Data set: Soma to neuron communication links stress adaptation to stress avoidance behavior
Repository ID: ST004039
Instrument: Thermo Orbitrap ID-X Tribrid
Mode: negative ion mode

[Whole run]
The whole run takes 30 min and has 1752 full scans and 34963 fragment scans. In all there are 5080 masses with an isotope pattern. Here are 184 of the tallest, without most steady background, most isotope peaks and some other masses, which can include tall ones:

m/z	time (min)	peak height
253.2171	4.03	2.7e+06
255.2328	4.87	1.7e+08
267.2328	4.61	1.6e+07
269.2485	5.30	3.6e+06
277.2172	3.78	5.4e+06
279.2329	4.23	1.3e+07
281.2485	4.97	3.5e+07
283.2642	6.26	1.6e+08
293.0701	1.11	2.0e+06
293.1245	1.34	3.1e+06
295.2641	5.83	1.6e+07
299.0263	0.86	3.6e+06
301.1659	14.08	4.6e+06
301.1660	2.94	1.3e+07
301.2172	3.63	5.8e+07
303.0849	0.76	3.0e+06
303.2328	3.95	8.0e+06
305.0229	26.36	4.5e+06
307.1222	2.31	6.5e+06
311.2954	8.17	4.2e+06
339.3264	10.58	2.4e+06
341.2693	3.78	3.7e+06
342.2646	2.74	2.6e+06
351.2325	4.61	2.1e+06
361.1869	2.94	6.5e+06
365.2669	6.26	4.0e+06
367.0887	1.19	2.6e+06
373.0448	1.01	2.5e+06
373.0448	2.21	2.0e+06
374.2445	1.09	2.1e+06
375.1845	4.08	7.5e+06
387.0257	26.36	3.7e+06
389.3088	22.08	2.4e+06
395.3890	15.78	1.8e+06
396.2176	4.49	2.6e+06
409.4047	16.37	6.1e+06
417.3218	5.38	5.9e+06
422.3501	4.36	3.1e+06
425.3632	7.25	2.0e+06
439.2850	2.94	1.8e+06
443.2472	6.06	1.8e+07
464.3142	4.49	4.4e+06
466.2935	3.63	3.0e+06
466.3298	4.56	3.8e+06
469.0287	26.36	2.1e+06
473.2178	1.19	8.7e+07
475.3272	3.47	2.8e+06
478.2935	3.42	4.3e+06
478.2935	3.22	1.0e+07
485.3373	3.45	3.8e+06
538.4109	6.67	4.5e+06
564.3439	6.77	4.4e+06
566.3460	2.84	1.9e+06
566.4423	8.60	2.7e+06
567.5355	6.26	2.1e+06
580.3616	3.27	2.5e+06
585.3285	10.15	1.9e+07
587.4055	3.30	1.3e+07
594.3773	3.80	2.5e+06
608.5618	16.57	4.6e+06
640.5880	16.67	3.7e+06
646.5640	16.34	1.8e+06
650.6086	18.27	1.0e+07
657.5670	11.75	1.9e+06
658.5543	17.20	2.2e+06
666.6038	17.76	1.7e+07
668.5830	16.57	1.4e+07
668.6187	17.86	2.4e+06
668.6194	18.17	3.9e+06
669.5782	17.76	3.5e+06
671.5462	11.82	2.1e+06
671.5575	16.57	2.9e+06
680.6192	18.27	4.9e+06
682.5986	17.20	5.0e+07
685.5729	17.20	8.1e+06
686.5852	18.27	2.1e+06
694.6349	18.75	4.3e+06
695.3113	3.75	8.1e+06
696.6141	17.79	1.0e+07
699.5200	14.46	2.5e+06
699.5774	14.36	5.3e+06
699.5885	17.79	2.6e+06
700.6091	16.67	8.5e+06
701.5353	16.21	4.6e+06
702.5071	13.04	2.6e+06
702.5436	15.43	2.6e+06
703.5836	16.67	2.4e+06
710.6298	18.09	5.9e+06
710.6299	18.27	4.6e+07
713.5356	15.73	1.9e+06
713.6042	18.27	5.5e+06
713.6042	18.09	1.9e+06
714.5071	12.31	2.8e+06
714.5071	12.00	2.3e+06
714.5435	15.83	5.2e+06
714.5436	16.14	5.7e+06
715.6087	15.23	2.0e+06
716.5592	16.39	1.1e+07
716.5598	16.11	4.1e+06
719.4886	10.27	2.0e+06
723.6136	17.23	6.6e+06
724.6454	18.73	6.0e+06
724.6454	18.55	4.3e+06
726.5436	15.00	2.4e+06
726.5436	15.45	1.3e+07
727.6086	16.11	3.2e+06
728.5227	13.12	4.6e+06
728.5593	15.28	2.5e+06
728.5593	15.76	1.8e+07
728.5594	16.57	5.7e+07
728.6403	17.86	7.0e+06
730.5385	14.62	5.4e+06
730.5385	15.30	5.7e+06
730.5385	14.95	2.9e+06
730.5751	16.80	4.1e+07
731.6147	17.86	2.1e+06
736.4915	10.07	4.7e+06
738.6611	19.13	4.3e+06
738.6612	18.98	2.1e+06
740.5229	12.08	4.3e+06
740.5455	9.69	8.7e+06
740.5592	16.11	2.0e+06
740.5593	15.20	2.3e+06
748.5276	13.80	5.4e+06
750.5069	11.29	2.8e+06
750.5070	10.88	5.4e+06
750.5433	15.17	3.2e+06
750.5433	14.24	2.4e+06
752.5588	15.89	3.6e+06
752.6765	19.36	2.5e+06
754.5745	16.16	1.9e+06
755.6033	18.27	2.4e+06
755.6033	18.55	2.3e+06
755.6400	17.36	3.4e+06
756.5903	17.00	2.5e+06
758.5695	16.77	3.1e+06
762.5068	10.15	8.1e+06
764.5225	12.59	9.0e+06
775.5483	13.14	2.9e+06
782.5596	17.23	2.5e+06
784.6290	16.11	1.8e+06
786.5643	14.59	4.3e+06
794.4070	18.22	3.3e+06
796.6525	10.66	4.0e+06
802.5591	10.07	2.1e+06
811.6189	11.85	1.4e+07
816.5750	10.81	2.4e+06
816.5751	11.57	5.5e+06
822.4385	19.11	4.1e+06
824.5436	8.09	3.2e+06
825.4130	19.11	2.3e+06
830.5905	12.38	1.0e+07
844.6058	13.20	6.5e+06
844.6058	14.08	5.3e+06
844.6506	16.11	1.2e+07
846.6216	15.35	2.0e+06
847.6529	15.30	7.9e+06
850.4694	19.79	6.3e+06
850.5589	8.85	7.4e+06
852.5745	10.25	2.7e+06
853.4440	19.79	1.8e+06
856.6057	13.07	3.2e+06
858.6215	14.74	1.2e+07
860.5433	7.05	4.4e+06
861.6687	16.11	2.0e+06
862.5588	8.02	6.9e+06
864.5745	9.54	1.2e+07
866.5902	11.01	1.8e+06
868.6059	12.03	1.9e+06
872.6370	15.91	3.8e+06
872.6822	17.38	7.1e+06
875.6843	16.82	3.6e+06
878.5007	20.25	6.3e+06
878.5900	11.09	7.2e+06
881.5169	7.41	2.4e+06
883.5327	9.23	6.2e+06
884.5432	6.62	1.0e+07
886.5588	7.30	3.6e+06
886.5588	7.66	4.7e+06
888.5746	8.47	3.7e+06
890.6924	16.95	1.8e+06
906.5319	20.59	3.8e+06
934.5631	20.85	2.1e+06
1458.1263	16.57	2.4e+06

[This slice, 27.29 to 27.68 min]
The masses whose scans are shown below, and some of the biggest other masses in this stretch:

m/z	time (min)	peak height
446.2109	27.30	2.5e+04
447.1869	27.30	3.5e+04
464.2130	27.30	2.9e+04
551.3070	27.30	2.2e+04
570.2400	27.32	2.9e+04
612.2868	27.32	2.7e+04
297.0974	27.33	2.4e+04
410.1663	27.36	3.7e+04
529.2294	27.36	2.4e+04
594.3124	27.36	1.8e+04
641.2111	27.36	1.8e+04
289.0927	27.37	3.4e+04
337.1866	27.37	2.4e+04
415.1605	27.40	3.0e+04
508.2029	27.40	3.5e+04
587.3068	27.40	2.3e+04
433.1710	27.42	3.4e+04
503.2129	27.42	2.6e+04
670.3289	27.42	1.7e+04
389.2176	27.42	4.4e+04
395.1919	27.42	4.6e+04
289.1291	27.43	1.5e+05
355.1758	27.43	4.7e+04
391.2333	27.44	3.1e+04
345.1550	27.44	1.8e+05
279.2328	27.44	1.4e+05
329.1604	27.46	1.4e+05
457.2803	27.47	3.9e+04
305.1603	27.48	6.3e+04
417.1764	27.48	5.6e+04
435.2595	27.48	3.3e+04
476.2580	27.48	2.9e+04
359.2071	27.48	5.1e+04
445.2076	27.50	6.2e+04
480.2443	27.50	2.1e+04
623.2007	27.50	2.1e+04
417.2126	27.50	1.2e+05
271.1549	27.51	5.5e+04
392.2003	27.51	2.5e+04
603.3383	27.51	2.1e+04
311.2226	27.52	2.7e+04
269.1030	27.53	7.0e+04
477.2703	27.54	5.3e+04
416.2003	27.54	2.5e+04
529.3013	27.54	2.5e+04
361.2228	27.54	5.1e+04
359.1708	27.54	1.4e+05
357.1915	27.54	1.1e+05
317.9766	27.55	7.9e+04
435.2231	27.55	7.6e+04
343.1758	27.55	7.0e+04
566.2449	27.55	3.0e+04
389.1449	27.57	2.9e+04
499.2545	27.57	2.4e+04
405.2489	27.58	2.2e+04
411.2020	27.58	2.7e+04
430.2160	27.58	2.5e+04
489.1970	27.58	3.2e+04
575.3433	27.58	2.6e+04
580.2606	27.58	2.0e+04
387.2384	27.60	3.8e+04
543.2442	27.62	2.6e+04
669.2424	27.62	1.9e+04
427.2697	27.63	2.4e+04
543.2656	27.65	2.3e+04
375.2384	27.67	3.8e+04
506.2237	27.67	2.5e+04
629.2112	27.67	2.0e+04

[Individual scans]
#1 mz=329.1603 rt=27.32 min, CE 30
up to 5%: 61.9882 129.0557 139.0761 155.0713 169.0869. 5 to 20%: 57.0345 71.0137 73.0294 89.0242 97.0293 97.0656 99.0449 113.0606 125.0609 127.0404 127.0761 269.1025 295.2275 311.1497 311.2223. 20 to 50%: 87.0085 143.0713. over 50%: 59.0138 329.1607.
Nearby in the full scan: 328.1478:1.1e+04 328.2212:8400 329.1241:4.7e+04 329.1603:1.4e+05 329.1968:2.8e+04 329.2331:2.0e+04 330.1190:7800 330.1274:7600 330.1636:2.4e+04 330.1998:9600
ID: Composition C16H25O7-; not identified further.
Peaks: m/z 57.0345 C3H5O-; m/z 59.0138 C2H3O2-; m/z 71.0137 C3H3O2-; m/z 73.0294 C3H5O2-; m/z 87.0085 C3H3O3-; m/z 89.0242 C3H5O3-; m/z 97.0293 C5H5O2-; m/z 97.0656 C6H9O-; m/z 99.0449 C5H7O2-; m/z 113.0606 C6H9O2-; m/z 125.0609 C7H9O2-; m/z 127.0404 C6H7O3-; m/z 127.0761 C7H11O2-; m/z 129.0557 C6H9O3-; m/z 139.0761 C8H11O2-; m/z 143.0713 C7H11O3-; m/z 155.0713 C8H11O3-; m/z 169.0869 C9H13O3-; m/z 269.1025 C13H17O6-; m/z 311.1497 C16H23O6-; m/z 329.1607 precursor

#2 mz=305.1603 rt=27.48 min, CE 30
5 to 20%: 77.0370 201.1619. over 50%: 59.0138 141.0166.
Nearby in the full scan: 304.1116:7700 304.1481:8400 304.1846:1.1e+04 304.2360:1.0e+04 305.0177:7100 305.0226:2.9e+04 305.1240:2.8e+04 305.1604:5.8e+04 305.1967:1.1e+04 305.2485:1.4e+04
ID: Composition C14H25O7-; not identified further. Another ion of the same compound would help confirm this. The spectrum may be mixed.

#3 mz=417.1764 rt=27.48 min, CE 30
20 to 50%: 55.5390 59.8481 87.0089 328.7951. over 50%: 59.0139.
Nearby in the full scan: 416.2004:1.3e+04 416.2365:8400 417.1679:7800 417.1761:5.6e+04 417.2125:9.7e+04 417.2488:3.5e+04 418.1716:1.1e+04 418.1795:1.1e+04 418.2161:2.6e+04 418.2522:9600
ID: Tentative composition C19H29O10-. The spectrum may be mixed.
Peaks: m/z 59.0139 C2H3O2-; m/z 87.0089 C3H3O3-

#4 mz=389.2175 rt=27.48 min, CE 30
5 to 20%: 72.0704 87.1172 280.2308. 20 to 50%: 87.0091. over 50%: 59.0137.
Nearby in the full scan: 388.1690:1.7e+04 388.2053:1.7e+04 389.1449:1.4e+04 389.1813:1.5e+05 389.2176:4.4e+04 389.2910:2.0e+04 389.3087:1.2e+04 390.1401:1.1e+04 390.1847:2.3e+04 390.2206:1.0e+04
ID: Tentative composition C19H33O8-. The spectrum may be mixed.
Peaks: m/z 59.0137 C2H3O2-; m/z 87.0091 C3H3O3-; m/z 87.1172 C6H15-

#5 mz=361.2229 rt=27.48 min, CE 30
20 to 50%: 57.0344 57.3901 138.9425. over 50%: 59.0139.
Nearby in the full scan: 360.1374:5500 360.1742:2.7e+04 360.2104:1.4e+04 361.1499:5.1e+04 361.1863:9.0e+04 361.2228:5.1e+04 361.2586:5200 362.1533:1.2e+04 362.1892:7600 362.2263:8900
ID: Composition C18H33O7-; not identified further. The spectrum may be mixed.
Peaks: m/z 57.0344 C3H5O-; m/z 59.0139 C2H3O2-

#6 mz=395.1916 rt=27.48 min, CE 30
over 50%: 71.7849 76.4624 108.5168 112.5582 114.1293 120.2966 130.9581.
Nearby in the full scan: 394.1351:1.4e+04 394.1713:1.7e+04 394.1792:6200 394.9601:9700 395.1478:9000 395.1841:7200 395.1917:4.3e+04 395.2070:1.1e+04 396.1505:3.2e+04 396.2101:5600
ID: Tentative composition C17H31O10-. Another ion of the same compound would help confirm this. Much of the strong signal is not assigned to this ion. The spectrum may be mixed.

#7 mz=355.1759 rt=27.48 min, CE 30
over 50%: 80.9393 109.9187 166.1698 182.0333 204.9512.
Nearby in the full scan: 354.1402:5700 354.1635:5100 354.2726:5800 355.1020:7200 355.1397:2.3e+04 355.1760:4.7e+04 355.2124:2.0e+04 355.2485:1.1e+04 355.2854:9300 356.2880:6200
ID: Tentative composition C18H27O7-. Another ion of the same compound would help confirm this. Much of the strong signal is not assigned to this ion. The spectrum may be mixed.

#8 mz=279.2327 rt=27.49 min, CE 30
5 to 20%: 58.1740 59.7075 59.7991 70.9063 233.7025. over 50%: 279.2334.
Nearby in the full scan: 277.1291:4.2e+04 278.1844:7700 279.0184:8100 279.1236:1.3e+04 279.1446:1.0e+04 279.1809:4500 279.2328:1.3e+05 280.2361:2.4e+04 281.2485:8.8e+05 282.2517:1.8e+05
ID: Composition C18H31O2-; not identified further. This scan alone may not settle the call.

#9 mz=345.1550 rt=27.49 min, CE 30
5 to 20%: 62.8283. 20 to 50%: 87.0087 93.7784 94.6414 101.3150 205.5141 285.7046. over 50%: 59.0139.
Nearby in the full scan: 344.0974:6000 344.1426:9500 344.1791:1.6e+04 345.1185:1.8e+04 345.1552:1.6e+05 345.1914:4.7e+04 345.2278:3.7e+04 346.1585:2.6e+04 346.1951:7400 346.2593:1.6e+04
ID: Composition C16H25O8-; not identified further.
Peaks: m/z 59.0139 C2H3O2-; m/z 87.0087 C3H3O3-

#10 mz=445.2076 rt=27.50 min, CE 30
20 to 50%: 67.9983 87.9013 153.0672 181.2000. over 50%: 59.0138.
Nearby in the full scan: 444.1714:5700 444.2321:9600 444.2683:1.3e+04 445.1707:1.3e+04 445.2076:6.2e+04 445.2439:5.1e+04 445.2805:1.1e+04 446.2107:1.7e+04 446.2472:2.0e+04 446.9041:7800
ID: Tentative composition C21H33O10-. This scan alone may not settle the call. Much of the strong signal is not assigned to this ion. The spectrum may be mixed.

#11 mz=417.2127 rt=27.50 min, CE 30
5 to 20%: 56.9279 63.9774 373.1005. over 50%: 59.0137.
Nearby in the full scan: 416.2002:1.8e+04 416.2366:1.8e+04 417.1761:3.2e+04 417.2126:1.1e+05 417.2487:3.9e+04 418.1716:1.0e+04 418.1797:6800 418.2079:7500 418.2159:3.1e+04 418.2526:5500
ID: Composition C20H33O9-; not identified further. This scan alone may not settle the call.
Peaks: m/z 59.0137 C2H3O2-

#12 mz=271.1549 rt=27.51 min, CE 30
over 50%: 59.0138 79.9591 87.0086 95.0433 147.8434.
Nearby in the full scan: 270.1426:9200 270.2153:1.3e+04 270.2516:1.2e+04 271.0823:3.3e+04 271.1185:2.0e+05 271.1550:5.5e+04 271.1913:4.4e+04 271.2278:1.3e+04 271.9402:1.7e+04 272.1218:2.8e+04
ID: Tentative composition C14H23O5-. The spectrum may be mixed.

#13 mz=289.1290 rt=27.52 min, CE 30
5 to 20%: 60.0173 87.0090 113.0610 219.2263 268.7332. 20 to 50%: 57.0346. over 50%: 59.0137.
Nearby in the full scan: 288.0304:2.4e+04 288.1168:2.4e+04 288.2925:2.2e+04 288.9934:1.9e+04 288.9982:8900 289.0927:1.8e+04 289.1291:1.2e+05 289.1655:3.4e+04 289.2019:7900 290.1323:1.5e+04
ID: Tentative composition C13H21O7-.
Peaks: m/z 57.0346 C3H5O-; m/z 59.0137 C2H3O2-; m/z 87.0090 C3H3O3-; m/z 113.0610 C6H9O2-

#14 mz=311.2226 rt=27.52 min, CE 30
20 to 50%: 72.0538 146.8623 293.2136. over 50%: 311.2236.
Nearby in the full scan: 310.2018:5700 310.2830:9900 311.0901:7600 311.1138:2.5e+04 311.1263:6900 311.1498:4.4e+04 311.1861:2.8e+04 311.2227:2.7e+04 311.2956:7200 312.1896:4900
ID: Tentative composition C18H31O4-. The spectrum may be mixed.

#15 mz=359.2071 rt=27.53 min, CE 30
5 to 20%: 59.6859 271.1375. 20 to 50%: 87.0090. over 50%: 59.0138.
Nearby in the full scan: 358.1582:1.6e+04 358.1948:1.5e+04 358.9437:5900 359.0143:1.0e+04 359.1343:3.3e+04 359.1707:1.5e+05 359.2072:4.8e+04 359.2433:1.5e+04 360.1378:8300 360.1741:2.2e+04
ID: Composition C18H31O7-; not identified further. The spectrum may be mixed.
Peaks: m/z 59.0138 C2H3O2-; m/z 87.0090 C3H3O3-

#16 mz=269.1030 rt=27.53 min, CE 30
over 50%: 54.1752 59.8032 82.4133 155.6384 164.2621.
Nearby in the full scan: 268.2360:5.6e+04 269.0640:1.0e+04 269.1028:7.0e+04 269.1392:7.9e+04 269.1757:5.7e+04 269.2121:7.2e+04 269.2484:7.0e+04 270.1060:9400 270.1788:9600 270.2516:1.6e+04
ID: Composition C13H17O6-; not identified further. This scan alone may not settle the call. The spectrum may be mixed.

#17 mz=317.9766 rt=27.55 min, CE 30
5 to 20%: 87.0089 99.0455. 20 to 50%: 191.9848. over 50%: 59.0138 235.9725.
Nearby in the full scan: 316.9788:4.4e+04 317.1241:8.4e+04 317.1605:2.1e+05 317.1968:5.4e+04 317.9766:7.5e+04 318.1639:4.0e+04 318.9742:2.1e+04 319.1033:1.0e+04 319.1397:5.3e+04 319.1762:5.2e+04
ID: Likely salt cluster ion: C6H11NO8PNaK-. This scan alone may not settle the call. The spectrum may be mixed.

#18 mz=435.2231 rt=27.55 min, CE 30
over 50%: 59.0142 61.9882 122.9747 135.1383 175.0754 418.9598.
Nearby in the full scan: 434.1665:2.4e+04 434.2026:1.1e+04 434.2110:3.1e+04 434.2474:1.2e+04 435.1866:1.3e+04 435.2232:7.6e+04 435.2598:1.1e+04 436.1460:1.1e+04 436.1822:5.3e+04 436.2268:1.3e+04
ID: Composition C20H35O10-; not identified further. This scan alone may not settle the call. Much of the strong signal is not assigned to this ion.

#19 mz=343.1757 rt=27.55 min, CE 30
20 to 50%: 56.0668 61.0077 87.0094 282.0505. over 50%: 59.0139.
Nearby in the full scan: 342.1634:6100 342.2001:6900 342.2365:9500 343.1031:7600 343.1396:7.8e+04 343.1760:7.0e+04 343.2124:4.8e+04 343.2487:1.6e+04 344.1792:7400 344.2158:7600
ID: Tentative composition C17H27O7-. The spectrum may be mixed.
Peaks: m/z 59.0139 C2H3O2-; m/z 87.0094 C3H3O3-

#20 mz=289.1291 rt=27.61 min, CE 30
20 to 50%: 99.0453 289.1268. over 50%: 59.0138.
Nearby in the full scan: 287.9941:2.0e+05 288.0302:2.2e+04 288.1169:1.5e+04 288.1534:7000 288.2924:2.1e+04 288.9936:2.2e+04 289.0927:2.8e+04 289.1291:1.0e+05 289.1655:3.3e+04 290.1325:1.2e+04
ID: Composition C13H21O7-; not identified further.
Peaks: m/z 59.0138 C2H3O2-; m/z 99.0453 C5H7O2-; m/z 289.1268 precursor

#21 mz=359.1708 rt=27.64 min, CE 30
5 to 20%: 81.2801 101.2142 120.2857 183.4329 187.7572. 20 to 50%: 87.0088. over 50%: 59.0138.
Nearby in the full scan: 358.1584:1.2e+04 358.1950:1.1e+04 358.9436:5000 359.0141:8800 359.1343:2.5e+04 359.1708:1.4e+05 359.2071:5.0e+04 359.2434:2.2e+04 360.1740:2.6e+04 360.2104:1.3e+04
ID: Composition C17H27O8-; not identified further.
Peaks: m/z 59.0138 C2H3O2-; m/z 87.0088 C3H3O3-

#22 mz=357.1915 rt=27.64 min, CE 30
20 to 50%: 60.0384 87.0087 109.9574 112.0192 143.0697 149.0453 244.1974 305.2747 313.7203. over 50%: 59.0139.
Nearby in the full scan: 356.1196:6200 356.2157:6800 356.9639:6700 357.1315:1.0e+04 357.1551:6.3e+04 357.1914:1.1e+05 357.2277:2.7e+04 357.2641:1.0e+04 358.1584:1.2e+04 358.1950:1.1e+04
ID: Tentative composition C18H29O7-. Much of the strong signal is not assigned to this ion. The spectrum may be mixed.

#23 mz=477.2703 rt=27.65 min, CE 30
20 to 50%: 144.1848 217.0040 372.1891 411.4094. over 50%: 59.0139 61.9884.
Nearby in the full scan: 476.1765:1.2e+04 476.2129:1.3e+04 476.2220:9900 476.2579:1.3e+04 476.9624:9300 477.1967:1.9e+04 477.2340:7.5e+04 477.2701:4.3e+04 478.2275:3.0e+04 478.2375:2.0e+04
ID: Tentative composition C23H41O10-. Another ion of the same compound would help confirm this. Much of the strong signal is not assigned to this ion. The spectrum may be mixed.

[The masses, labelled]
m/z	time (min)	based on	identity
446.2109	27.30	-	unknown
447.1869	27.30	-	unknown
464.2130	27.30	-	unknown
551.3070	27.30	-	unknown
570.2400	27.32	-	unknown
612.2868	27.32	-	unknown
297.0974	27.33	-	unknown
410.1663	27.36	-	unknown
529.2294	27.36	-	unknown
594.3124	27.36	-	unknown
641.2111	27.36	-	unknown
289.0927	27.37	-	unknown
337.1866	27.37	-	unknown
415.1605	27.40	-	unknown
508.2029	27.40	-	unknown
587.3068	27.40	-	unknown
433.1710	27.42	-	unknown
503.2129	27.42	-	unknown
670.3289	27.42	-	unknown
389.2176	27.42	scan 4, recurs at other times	tentatively C19H33O8- (the spectrum may be mixed) (perhaps background, or a peak's tail)
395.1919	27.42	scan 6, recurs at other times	tentatively C17H31O10- (the spectrum may be mixed) (perhaps background, or a peak's tail)
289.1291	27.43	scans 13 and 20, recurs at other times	tentatively C13H21O7- (perhaps background, or a peak's tail)
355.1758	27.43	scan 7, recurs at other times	tentatively C18H27O7- (the spectrum may be mixed) (perhaps background, or a peak's tail)
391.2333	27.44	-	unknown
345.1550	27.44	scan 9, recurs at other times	C16H25O8- (perhaps background, or a peak's tail)
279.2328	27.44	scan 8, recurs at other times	probably C18H31O2- (perhaps background, or a peak's tail)
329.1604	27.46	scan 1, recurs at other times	C16H25O7- (perhaps background, or a peak's tail)
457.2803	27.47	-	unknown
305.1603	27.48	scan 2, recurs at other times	probably C14H25O7- (the spectrum may be mixed) (perhaps background, or a peak's tail)
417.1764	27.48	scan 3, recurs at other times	tentatively C19H29O10- (the spectrum may be mixed) (perhaps background, or a peak's tail)
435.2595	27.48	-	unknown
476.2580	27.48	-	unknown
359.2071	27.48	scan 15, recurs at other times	C18H31O7- (the spectrum may be mixed) (perhaps background, or a peak's tail)
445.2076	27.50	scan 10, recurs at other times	tentatively C21H33O10- (the spectrum may be mixed) (perhaps background, or a peak's tail)
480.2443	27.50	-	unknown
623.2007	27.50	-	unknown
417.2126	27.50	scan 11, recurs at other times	probably C20H33O9- (perhaps background, or a peak's tail)
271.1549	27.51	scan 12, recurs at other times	tentatively C14H23O5- (the spectrum may be mixed) (perhaps background, or a peak's tail)
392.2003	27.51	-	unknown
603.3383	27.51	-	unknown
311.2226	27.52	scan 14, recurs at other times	tentatively C18H31O4- (the spectrum may be mixed) (perhaps background, or a peak's tail)
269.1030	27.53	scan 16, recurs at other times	probably C13H17O6- (the spectrum may be mixed) (perhaps background, or a peak's tail)
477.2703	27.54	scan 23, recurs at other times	tentatively C23H41O10- (the spectrum may be mixed) (perhaps background, or a peak's tail)
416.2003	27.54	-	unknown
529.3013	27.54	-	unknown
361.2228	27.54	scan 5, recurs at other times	C18H33O7- (the spectrum may be mixed) (perhaps background, or a peak's tail)
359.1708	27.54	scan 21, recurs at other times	C17H27O8- (perhaps background, or a peak's tail)
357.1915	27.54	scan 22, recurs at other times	tentatively C18H29O7- (the spectrum may be mixed) (perhaps background, or a peak's tail)
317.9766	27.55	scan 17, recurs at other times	probably a salt cluster ion (perhaps background, or a peak's tail)
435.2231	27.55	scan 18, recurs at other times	probably C20H35O10- (the spectrum may be mixed) (perhaps background, or a peak's tail)
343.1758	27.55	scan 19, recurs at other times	tentatively C17H27O7- (the spectrum may be mixed) (perhaps background, or a peak's tail)
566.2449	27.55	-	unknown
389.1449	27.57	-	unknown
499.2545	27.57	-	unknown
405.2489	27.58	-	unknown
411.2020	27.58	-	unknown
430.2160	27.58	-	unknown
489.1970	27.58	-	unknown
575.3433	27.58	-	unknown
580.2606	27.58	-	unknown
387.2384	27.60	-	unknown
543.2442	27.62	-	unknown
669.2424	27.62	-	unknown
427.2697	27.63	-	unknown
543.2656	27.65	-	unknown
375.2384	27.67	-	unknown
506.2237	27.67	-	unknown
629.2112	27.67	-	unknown